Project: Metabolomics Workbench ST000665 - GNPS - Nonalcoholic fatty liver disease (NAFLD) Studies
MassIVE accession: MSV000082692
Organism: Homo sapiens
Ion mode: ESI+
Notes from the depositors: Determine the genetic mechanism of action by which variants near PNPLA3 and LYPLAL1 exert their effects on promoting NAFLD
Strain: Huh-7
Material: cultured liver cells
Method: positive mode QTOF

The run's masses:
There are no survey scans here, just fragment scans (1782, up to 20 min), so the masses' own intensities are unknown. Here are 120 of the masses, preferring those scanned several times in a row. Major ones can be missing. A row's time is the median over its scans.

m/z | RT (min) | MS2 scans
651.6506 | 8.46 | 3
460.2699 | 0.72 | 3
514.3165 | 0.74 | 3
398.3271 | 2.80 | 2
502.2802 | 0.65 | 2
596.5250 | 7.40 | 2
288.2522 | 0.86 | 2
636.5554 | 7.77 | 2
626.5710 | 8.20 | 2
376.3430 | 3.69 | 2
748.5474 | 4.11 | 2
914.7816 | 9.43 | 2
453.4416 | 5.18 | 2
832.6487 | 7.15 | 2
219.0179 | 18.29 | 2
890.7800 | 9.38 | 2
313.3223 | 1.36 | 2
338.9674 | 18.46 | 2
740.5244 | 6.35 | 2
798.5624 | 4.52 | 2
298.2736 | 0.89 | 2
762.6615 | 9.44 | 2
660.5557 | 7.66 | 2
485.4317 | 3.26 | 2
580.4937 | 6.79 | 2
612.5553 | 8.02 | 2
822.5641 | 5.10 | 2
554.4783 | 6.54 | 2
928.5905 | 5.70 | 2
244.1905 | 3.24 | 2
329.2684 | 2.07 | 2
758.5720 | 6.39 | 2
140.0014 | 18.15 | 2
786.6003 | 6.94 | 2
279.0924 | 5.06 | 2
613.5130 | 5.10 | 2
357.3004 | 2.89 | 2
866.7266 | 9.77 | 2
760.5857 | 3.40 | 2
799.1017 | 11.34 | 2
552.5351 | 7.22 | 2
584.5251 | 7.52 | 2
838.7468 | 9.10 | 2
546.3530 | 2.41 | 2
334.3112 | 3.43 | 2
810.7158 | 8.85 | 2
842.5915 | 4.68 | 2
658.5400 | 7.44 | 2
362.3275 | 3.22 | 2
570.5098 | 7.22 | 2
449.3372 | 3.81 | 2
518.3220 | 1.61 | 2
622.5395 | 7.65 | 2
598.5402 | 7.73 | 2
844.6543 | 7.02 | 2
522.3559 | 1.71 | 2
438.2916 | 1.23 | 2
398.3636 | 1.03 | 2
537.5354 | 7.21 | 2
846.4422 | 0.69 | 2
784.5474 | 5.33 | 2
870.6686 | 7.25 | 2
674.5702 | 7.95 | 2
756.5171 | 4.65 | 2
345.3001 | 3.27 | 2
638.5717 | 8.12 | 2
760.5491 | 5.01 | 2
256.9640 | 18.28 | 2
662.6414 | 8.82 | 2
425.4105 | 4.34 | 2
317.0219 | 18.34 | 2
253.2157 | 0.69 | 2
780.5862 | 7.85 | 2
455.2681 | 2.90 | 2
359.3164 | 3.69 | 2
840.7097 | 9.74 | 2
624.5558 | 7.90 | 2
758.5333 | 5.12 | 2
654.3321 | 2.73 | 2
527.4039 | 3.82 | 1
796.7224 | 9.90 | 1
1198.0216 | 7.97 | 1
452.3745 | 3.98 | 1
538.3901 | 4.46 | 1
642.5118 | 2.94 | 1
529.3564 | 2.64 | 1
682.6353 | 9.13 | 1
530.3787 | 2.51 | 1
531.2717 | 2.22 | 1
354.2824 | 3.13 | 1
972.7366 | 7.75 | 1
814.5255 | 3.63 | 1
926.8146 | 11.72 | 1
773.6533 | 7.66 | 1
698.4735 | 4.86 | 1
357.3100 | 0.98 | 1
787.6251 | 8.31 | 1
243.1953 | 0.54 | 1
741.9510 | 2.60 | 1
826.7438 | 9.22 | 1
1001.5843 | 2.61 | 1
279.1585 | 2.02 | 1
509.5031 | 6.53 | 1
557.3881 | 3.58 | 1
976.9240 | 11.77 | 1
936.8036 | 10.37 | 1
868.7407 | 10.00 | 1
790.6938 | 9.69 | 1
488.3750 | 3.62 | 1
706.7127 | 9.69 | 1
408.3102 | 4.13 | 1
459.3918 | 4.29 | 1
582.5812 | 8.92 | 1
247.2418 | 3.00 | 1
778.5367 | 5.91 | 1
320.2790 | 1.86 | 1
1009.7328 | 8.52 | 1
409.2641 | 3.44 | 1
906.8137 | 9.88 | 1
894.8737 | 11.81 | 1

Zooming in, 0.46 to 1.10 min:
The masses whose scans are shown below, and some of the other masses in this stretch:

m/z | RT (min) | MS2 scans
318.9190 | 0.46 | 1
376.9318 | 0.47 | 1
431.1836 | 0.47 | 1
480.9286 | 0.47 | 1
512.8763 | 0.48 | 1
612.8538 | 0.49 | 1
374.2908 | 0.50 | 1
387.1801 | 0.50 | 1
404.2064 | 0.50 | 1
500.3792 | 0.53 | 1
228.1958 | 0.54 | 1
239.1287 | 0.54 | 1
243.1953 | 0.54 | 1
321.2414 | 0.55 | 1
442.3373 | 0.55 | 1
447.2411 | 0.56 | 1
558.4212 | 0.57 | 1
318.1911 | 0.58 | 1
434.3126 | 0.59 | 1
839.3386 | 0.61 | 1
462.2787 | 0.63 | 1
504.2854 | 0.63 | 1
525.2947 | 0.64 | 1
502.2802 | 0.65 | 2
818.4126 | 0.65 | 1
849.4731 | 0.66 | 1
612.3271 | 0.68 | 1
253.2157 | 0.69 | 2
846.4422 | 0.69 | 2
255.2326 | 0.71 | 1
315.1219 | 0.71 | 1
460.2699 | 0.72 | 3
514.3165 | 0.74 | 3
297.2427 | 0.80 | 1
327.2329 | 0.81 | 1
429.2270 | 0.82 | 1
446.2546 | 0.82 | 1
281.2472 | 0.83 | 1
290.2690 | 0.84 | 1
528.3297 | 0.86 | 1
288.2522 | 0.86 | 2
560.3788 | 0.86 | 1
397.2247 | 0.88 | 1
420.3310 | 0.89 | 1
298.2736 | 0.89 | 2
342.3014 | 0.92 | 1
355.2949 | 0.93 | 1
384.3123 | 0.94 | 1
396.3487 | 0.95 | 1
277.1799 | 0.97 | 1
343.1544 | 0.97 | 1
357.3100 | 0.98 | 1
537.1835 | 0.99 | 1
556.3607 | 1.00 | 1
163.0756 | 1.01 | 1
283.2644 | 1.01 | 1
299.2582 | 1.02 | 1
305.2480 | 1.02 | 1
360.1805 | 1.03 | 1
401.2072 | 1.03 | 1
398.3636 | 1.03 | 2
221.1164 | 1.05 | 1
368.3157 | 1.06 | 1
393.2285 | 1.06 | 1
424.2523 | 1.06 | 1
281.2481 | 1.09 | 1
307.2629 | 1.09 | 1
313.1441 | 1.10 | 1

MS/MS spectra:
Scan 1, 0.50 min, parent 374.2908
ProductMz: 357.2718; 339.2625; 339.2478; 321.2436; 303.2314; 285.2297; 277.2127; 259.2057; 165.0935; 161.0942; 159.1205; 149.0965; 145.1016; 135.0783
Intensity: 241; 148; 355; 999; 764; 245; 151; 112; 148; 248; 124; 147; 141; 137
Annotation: Ion formula C20H40NO5+; adduct and structure open. Confidence 0.96.
Assigned peaks:
- m/z 145.1016 C11H13+
- m/z 149.0965 C10H13O+
- m/z 259.2057 C18H27O+
- m/z 303.2314 C20H31O2+
- m/z 321.2436 C20H33O3+

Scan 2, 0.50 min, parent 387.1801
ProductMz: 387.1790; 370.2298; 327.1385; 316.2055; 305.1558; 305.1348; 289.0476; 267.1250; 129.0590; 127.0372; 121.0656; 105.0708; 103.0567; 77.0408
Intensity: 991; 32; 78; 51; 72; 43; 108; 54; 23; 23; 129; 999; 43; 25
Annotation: Tentatively Cc1ccc(C2OC3COC(c4ccc(C)cc4)OC3C(C(O)CO)O2)cc1 (C22H26O6, [M+H]+). A better scan would help confirm this. Confidence 0.56.
Candidates for C22H26O6 [M+H]+, with the chance of each:
- 56% Cc1ccc(C2OC3COC(c4ccc(C)cc4)OC3C(C(O)CO)O2)cc1
- 4% Cc1ccc(COC2OC3COC(c4ccc(C)cc4)OC3C(O)C2O)cc1
- 40% none of these
Assigned peaks:
- m/z 105.0708 C8H9+
- m/z 121.0656 C8H9O+
- m/z 267.1250 C14H19O5+
- m/z 305.1558 C21H21O2+
- m/z 387.1790 C22H27O6+ precursor

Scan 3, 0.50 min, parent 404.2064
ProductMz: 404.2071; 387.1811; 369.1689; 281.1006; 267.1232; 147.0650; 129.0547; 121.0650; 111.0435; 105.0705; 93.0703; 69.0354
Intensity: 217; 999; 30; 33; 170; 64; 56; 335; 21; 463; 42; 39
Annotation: Elutes with scan 2, and together they fit one molecule, C22H26O6, as [M+H]+ there and [M+NH4]+ here. So this ion is probably C22H30NO6+.
Candidates for C22H26O6 [M+NH4]+, with the chance of each:
- 47% Cc1ccc(C2OC3COC(c4ccc(C)cc4)OC3C(C(O)CO)O2)cc1
- 6% Cc1cccc(C2OC3COC(c4cccc(C)c4)OC3C(C(O)CO)O2)c1
- 5% Cc1ccccc1C1OC2COC(c3ccccc3C)OC2C(C(O)CO)O1
- 4% Cc1ccc(C2OCC(C3OC(c4ccc(C)cc4)OC3C(O)CO)O2)cc1
- 38% none of these
Assigned peaks:
- m/z 93.0703 C7H9+
- m/z 105.0705 C8H9+
- m/z 121.0650 C8H9O+
- m/z 129.0547 C6H9O3+
- m/z 147.0650 C6H11O4+
- m/z 267.1232 C14H19O5+
- m/z 387.1811 C22H27O6+
- m/z 404.2071 C22H30NO6+ precursor

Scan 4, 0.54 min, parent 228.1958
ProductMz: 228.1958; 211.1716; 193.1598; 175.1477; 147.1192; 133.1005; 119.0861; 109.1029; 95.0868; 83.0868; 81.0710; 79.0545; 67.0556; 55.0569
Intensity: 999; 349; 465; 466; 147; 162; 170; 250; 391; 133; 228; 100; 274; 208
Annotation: Ion formula C13H26NO2+; adduct and structure open. Confidence 1.00. Likely class: Fatty Acyls.
Assigned peaks:
- m/z 79.0545 C6H7+
- m/z 81.0710 C6H9+
- m/z 83.0868 C6H11+
- m/z 95.0868 C7H11+
- m/z 119.0861 C9H11+
- m/z 133.1005 C10H13+
- m/z 175.1477 C13H19+
- m/z 193.1598 C13H21O+
- m/z 228.1958 C13H26NO2+ precursor

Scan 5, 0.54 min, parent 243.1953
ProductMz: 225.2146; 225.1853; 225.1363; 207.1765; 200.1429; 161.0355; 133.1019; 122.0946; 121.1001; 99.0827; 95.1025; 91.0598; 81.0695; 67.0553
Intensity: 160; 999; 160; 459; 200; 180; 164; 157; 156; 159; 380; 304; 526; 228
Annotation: Likely formula C14H26O3 ([M+H]+, ion C14H27O3+).

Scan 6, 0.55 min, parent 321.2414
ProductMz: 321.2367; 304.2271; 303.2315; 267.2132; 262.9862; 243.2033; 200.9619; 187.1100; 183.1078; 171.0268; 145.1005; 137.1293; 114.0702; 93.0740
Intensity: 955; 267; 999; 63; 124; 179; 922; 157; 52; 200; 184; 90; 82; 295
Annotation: Best ion formula, uncertain: C20H33O3+.

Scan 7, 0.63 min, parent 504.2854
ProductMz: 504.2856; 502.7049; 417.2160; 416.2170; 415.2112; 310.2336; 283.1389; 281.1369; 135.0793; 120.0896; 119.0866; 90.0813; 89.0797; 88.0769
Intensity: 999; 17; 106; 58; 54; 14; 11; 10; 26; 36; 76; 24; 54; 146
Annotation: Low-mass fragments fit 119.0866 C9H11+, 88.0769 C4H10NO+.

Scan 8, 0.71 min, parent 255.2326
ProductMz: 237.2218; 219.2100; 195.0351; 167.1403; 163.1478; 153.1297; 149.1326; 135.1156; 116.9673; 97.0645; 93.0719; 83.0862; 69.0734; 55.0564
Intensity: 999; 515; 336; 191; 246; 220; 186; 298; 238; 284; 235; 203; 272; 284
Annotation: Precursor loses H2O to 237.2218. Low-mass fragments fit 83.0862 C6H11+.

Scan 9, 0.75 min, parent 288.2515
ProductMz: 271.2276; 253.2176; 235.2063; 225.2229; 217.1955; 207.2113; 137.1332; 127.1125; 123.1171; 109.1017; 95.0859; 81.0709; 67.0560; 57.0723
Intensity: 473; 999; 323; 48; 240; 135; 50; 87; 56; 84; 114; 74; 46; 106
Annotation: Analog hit: Neodihydroprotolichesterinic acid | CC1C(=O)OC(CCCCCCCCCC(C)(C)C)C1C(=O)O | [M+NH4]+ | delta -56.0262 | -C3H4O. So [M+NH4]+ of C16H30O3. Treat the relationship as a lead only.
Assigned peaks:
- m/z 81.0709 C6H9+
- m/z 95.0859 C7H11+
- m/z 109.1017 C8H13+
- m/z 123.1171 C9H15+
- m/z 137.1332 C10H17+
- m/z 207.2113 C15H27+
- m/z 217.1955 C16H25+
- m/z 225.2229 C15H29O+
- m/z 235.2063 C16H27O+
- m/z 253.2176 C16H29O2+
- m/z 271.2276 C16H31O3+

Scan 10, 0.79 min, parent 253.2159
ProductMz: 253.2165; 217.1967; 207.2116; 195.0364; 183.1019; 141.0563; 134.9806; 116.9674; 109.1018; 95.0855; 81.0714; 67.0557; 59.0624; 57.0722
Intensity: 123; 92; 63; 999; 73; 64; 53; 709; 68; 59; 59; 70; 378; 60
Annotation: Best ion formula, uncertain: C16H29O2+. This spectrum alone may not be enough to confirm it. Much of the strong signal is not assigned to this ion.

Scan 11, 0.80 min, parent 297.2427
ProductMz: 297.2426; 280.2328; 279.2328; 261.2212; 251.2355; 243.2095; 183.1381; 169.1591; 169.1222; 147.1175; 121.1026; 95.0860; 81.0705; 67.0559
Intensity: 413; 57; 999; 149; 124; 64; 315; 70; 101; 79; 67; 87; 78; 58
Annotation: Likely formula C18H32O3 ([M+H]+, ion C18H33O3+). Confidence 0.82.
Assigned peaks:
- m/z 81.0705 C6H9+
- m/z 95.0860 C7H11+
- m/z 121.1026 C9H13+
- m/z 147.1175 C11H15+
- m/z 169.1222 C10H17O2+
- m/z 169.1591 C11H21O+
- m/z 183.1381 C11H19O2+
- m/z 261.2212 C18H29O+
- m/z 279.2328 C18H31O2+
- m/z 297.2426 C18H33O3+ precursor

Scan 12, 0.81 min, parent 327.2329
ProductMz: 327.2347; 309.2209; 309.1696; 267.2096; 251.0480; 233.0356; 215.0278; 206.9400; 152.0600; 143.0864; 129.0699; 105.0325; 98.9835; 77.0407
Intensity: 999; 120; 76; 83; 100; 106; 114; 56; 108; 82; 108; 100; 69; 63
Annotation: Ion formula C22H31O2+; adduct and structure open.

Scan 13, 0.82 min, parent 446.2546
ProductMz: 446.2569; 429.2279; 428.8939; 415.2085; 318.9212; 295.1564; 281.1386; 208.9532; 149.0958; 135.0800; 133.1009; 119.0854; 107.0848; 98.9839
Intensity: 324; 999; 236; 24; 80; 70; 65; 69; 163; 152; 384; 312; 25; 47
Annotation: Precursor loses NH3 to 429.2279. Candidate ion formulas, none certain: C25H36NO6+ 0.62. If right, neutral C25H32O6, [M+NH4]+. If C25H36NO6+: peaks explained: 429.2279 C25H33O6+, 295.1564 C16H23O5+, 281.1386 C15H21O5+, 149.0958 C10H13O+, 135.0800 C9H11O+, 133.1009 C10H13+, 119.0854 C9H11+.

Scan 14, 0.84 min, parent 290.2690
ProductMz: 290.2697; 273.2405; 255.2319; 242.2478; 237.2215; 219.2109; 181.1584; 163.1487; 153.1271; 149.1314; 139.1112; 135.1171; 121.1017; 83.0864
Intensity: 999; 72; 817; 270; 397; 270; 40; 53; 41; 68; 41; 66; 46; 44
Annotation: Ion formula C16H36NO3+; adduct and structure open. Confidence 1.00.
Assigned peaks:
- m/z 83.0864 C6H11+
- m/z 121.1017 C9H13+
- m/z 135.1171 C10H15+
- m/z 139.1112 C9H15O+
- m/z 153.1271 C10H17O+
- m/z 219.2109 C16H27+
- m/z 237.2215 C16H29O+
- m/z 242.2478 C15H32NO+
- m/z 255.2319 C16H31O2+
- m/z 290.2697 C16H36NO3+ precursor

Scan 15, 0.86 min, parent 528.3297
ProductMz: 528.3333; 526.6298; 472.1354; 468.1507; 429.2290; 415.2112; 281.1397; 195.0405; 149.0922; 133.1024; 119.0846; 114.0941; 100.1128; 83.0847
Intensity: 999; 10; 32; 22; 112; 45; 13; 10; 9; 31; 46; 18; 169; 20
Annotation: Low-mass fragments fit 149.0922 C5H13N2O3+, 133.1024 C10H13+, 100.1128 C6H14N+, 83.0847 C6H11+.

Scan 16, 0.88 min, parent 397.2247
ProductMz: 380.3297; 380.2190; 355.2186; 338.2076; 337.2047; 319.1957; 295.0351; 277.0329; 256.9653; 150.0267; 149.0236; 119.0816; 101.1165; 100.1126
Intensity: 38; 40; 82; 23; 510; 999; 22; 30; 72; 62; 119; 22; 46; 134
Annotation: Precursor loses C2H4O2 to 337.2047. Low-mass fragments fit 100.1126 C6H14N+.

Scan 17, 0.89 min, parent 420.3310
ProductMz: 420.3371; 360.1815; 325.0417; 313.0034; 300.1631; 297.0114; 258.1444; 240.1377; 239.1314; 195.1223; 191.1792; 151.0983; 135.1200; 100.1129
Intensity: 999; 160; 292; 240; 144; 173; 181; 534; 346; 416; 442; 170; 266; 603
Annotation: Low-mass fragments fit 100.1129 C6H14N+.

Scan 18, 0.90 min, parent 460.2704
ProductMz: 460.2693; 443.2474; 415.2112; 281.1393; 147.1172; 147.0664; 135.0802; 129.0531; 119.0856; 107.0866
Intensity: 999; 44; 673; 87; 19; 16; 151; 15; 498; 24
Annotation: Best ion formula, uncertain: C26H38NO6+. Confidence 0.59.
Assigned peaks:
- m/z 119.0856 C9H11+
- m/z 135.0802 C9H11O+
- m/z 281.1393 C15H21O5+
- m/z 415.2112 C24H31O6+
- m/z 460.2693 C26H38NO6+ precursor

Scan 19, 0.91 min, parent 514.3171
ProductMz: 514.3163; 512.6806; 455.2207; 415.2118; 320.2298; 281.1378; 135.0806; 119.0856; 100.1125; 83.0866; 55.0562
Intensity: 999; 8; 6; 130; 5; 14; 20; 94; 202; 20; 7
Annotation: Candidate ion formulas, none certain: C30H44NO6+ 0.64. If C30H44NO6+: fragments: 415.2118 C24H31O6+, 281.1378 C15H21O5+, 135.0806 C9H11O+, 119.0856 C9H11+, 100.1125 C6H14N+, 83.0866 C6H11+.

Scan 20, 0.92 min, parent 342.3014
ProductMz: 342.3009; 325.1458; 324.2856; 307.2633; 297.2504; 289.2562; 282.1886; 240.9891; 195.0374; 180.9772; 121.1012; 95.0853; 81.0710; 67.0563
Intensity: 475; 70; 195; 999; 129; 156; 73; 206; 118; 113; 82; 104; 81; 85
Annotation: Best ion formula, uncertain: C20H40NO3+. Confidence 0.80.
Assigned peaks:
- m/z 81.0710 C6H9+
- m/z 95.0853 C7H11+
- m/z 121.1012 C9H13+
- m/z 307.2633 C20H35O2+
- m/z 342.3009 C20H40NO3+ precursor

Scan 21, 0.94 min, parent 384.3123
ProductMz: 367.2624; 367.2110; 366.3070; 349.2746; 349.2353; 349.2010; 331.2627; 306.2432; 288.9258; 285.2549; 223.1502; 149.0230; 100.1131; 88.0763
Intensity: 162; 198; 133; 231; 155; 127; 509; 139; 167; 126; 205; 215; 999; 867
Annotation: Precursor loses H2O + NH3 to 349.2746. Candidate ion formulas, none certain: C22H42NO4+ 0.52. If right, neutral C22H41NO4, [M+H]+. If C22H42NO4+: assigned ions: 349.2746 C22H37O3+, 331.2627 C22H35O2+, 306.2432 C19H32NO2+, 100.1131 C6H14N+, 88.0763 C4H10NO+.

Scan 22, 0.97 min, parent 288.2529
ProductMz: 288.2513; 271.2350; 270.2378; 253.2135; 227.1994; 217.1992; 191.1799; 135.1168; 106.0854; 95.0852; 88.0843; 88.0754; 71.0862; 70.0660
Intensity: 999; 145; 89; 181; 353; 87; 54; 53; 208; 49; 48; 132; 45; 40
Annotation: Low-mass fragments fit 88.0754 C4H10NO+, 71.0862 C5H11+, 70.0660 C4H8N+.

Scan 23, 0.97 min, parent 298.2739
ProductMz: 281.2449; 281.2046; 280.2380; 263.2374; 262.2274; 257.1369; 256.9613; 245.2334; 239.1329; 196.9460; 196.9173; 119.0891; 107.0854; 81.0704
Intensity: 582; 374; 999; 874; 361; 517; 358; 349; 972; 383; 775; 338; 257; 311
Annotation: Ion formula C18H36NO2+; adduct and structure open. A better scan would help confirm this.

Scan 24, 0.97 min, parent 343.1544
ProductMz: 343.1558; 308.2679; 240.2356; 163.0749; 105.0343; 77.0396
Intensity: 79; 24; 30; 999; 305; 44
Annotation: Tentatively Di(propylene glycol) dibenzoate, CC(COCC(C)OC(=O)c1ccccc1)OC(=O)c1ccccc1 (C20H22O5, [M+H]+). Confidence 0.69. Likely class: Benzene and substituted derivatives.
Candidates for C20H22O5 [M+H]+, with the chance of each:
- 69% Di(propylene glycol) dibenzoate, CC(COCC(C)OC(=O)c1ccccc1)OC(=O)c1ccccc1
- 9% 2-(2-benzoyloxypropoxy)propyl benzoate, CC(COC(=O)c1ccccc1)OCC(C)OC(=O)c1ccccc1
- 8% 3-(3-benzoyloxypropoxy)propyl benzoate, O=C(OCCCOCCCOC(=O)c1ccccc1)c1ccccc1
- 8% 2-(1-benzoyloxypropan-2-yloxy)propyl benzoate, CC(COC(=O)c1ccccc1)OC(C)COC(=O)c1ccccc1
- 6% none of these
Assigned peaks:
- m/z 77.0396 C6H5+
- m/z 105.0343 C7H5O+
- m/z 163.0749 C10H11O2+
- m/z 343.1558 C20H23O5+ precursor

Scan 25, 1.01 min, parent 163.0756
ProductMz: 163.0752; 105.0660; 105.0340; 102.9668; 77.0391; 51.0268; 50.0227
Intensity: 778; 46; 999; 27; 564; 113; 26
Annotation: Ion formula C10H11O2+; adduct and structure open. Confidence 1.00.
Candidates, with the chance of each:
- 32% Allyl benzoate, C=CCOC(=O)c1ccccc1 as [M+H]+
- 7% Benzoylacetone, CC(=O)CC(=O)c1ccccc1 as [M+H]+
- 4% cyclopropyl benzoate, O=C(OC1CC1)c1ccccc1 as [M+H]+
- 3% 3-hydroxypropyl benzoate, O=C(OCCCO)c1ccccc1 as [M+H-H2O]+
- 3% 2-hydroxypropyl benzoate, CC(O)COC(=O)c1ccccc1 as [M+H-H2O]+
- 51% none of these
Assigned peaks:
- m/z 77.0391 C6H5+
- m/z 105.0340 C7H5O+
- m/z 163.0752 C10H11O2+ precursor

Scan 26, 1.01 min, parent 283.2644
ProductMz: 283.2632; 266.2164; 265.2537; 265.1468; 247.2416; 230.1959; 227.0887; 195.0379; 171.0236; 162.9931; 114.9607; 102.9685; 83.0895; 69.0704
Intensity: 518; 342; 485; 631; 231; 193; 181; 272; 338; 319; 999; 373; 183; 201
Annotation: Best ion formula, uncertain: C18H35O2+. A better scan would help confirm this. Much of the strong signal is not assigned to this ion.

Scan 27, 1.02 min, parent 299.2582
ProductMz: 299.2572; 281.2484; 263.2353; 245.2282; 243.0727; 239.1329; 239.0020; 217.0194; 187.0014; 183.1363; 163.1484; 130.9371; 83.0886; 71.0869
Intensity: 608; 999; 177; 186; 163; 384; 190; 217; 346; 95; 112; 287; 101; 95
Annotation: Ion formula C18H35O3+; adduct and structure open.

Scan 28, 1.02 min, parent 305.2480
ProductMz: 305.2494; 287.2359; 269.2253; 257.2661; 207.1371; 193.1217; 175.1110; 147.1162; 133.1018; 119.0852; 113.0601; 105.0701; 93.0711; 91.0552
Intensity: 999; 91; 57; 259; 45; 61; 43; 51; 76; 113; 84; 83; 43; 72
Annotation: Ion formula C20H33O2+; adduct and structure open. Confidence 1.00.
Assigned peaks:
- m/z 91.0552 C7H7+
- m/z 93.0711 C7H9+
- m/z 105.0701 C8H9+
- m/z 113.0601 C6H9O2+
- m/z 119.0852 C9H11+
- m/z 133.1018 C10H13+
- m/z 147.1162 C11H15+
- m/z 175.1110 C12H15O+
- m/z 193.1217 C12H17O2+
- m/z 207.1371 C13H19O2+
- m/z 269.2253 C20H29+
- m/z 287.2359 C20H31O+
- m/z 305.2494 C20H33O2+ precursor

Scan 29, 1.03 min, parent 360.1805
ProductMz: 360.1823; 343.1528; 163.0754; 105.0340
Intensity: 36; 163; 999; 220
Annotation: Elutes with scan 24, and together they fit one molecule, C20H22O5, as [M+H]+ there and [M+NH4]+ here. [M+NH4]+ of C20H22O5; a weak lead is Di(propylene glycol) dibenzoate, CC(COCC(C)OC(=O)c1ccccc1)OC(=O)c1ccccc1 or something close to it. Confidence 0.58.
Candidates for C20H22O5 [M+NH4]+, with the chance of each:
- 40% Di(propylene glycol) dibenzoate, CC(COCC(C)OC(=O)c1ccccc1)OC(=O)c1ccccc1
- 8% 3-(3-benzoyloxypropoxy)propyl benzoate, O=C(OCCCOCCCOC(=O)c1ccccc1)c1ccccc1
- 4% 2-(2-benzoyloxypropoxy)propyl benzoate, CC(COC(=O)c1ccccc1)OCC(C)OC(=O)c1ccccc1
- 3% 2-(1-benzoyloxypropan-2-yloxy)propyl benzoate, CC(COC(=O)c1ccccc1)OC(C)COC(=O)c1ccccc1
- 45% none of these
Assigned peaks:
- m/z 105.0340 C7H5O+
- m/z 163.0754 C10H11O2+
- m/z 343.1528 C20H23O5+
- m/z 360.1823 C20H26NO5+ precursor

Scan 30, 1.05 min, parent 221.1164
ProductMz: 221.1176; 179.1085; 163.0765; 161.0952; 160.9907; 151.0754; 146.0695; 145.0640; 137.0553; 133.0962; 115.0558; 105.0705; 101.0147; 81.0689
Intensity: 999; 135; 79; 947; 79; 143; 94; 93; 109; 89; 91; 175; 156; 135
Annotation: Ion formula C13H17O3+; adduct and structure open. A better scan would help confirm this.

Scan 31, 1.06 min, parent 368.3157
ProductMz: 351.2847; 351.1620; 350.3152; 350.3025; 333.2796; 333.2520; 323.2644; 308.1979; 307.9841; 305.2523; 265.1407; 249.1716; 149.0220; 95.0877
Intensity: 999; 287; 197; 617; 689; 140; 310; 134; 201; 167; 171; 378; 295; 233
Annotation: Best ion formula, uncertain: C22H42NO3+.

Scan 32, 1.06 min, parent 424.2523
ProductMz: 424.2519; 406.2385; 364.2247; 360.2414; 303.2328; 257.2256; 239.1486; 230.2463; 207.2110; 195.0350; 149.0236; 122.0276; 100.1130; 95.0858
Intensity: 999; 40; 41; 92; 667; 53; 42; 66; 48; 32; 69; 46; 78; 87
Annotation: Low-mass fragments fit 100.1130 C6H14N+, 95.0858 C7H11+.

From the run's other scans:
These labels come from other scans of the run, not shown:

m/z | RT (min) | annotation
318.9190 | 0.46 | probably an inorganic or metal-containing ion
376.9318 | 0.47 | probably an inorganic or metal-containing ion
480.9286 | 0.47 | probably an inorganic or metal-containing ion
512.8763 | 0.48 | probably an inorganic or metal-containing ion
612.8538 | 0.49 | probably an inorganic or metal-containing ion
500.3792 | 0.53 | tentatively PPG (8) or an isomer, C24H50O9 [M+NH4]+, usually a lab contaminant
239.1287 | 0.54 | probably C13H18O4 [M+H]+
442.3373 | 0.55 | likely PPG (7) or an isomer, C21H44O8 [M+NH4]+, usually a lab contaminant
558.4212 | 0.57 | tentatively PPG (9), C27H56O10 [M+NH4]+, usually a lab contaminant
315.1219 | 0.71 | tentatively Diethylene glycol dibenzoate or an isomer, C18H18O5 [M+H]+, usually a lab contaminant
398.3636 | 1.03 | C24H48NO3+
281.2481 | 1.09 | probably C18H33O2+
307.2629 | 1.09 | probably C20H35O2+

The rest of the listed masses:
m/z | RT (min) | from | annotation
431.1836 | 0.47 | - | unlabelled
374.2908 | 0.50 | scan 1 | C20H40NO5+
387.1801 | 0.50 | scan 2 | tentatively Cc1ccc(C2OC3COC(c4ccc(C)cc4)OC3C(C(O)CO)O2)cc1, C22H26O6 [M+H]+
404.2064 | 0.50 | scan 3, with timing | probably [M+NH4]+ of the molecule that gives 387.1801 (C22H26O6)
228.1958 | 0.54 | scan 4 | C13H26NO2+
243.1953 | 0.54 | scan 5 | probably C14H26O3 [M+H]+
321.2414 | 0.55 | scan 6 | tentatively C20H33O3+
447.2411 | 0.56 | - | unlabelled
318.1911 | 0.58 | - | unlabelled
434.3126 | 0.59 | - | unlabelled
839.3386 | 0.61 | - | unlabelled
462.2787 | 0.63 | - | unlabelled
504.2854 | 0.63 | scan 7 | unlabelled
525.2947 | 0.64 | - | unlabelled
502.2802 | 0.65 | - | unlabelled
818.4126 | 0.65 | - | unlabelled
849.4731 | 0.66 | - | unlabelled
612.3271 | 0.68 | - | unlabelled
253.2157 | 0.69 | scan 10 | tentatively C16H29O2+ (the spectrum may be mixed)
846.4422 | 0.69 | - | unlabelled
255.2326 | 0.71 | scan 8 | unlabelled
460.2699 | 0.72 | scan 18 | tentatively C26H38NO6+
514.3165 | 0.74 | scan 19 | unlabelled
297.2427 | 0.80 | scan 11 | probably C18H32O3 [M+H]+
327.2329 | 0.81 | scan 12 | probably C22H31O2+
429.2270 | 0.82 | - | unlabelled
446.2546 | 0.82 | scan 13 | unlabelled
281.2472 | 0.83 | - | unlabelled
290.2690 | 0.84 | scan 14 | C16H36NO3+
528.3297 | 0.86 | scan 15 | unlabelled
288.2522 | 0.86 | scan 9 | probably C16H30O3 [M+NH4]+
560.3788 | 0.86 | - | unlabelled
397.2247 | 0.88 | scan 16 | unlabelled
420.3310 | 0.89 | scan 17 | unlabelled
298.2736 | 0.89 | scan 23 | probably C18H36NO2+
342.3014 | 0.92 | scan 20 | tentatively C20H40NO3+
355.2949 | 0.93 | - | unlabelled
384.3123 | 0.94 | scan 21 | unlabelled
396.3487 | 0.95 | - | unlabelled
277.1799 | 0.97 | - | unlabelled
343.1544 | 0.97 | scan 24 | tentatively Di(propylene glycol) dibenzoate, C20H22O5 [M+H]+, usually a lab contaminant
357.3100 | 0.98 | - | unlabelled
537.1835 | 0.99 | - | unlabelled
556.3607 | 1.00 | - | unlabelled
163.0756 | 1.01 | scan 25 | C10H11O2+
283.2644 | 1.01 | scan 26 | tentatively C18H35O2+ (the spectrum may be mixed)
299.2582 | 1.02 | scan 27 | probably C18H35O3+
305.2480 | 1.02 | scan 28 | C20H33O2+
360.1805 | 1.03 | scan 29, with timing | probably [M+NH4]+ of the molecule that gives 343.1544 (tentatively Di(propylene glycol) dibenzoate), usually a lab contaminant
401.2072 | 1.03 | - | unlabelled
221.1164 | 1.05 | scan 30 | probably C13H17O3+
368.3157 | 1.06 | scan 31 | tentatively C22H42NO3+
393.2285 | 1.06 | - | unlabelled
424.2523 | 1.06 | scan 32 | unlabelled
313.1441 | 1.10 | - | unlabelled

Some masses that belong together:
- At 0.50 min, 2 masses probably come from one molecule, tentatively Cc1ccc(C2OC3COC(c4ccc(C)cc4)OC3C(C(O)CO)O2)cc1 (C22H26O6): 387.1801 [M+H]+ and 404.2064 [M+NH4]+.
- At 0.97 min, 2 masses probably come from one molecule, tentatively Di(propylene glycol) dibenzoate (C20H22O5), usually a lab contaminant: 343.1544 [M+H]+ and 360.1805 [M+NH4]+.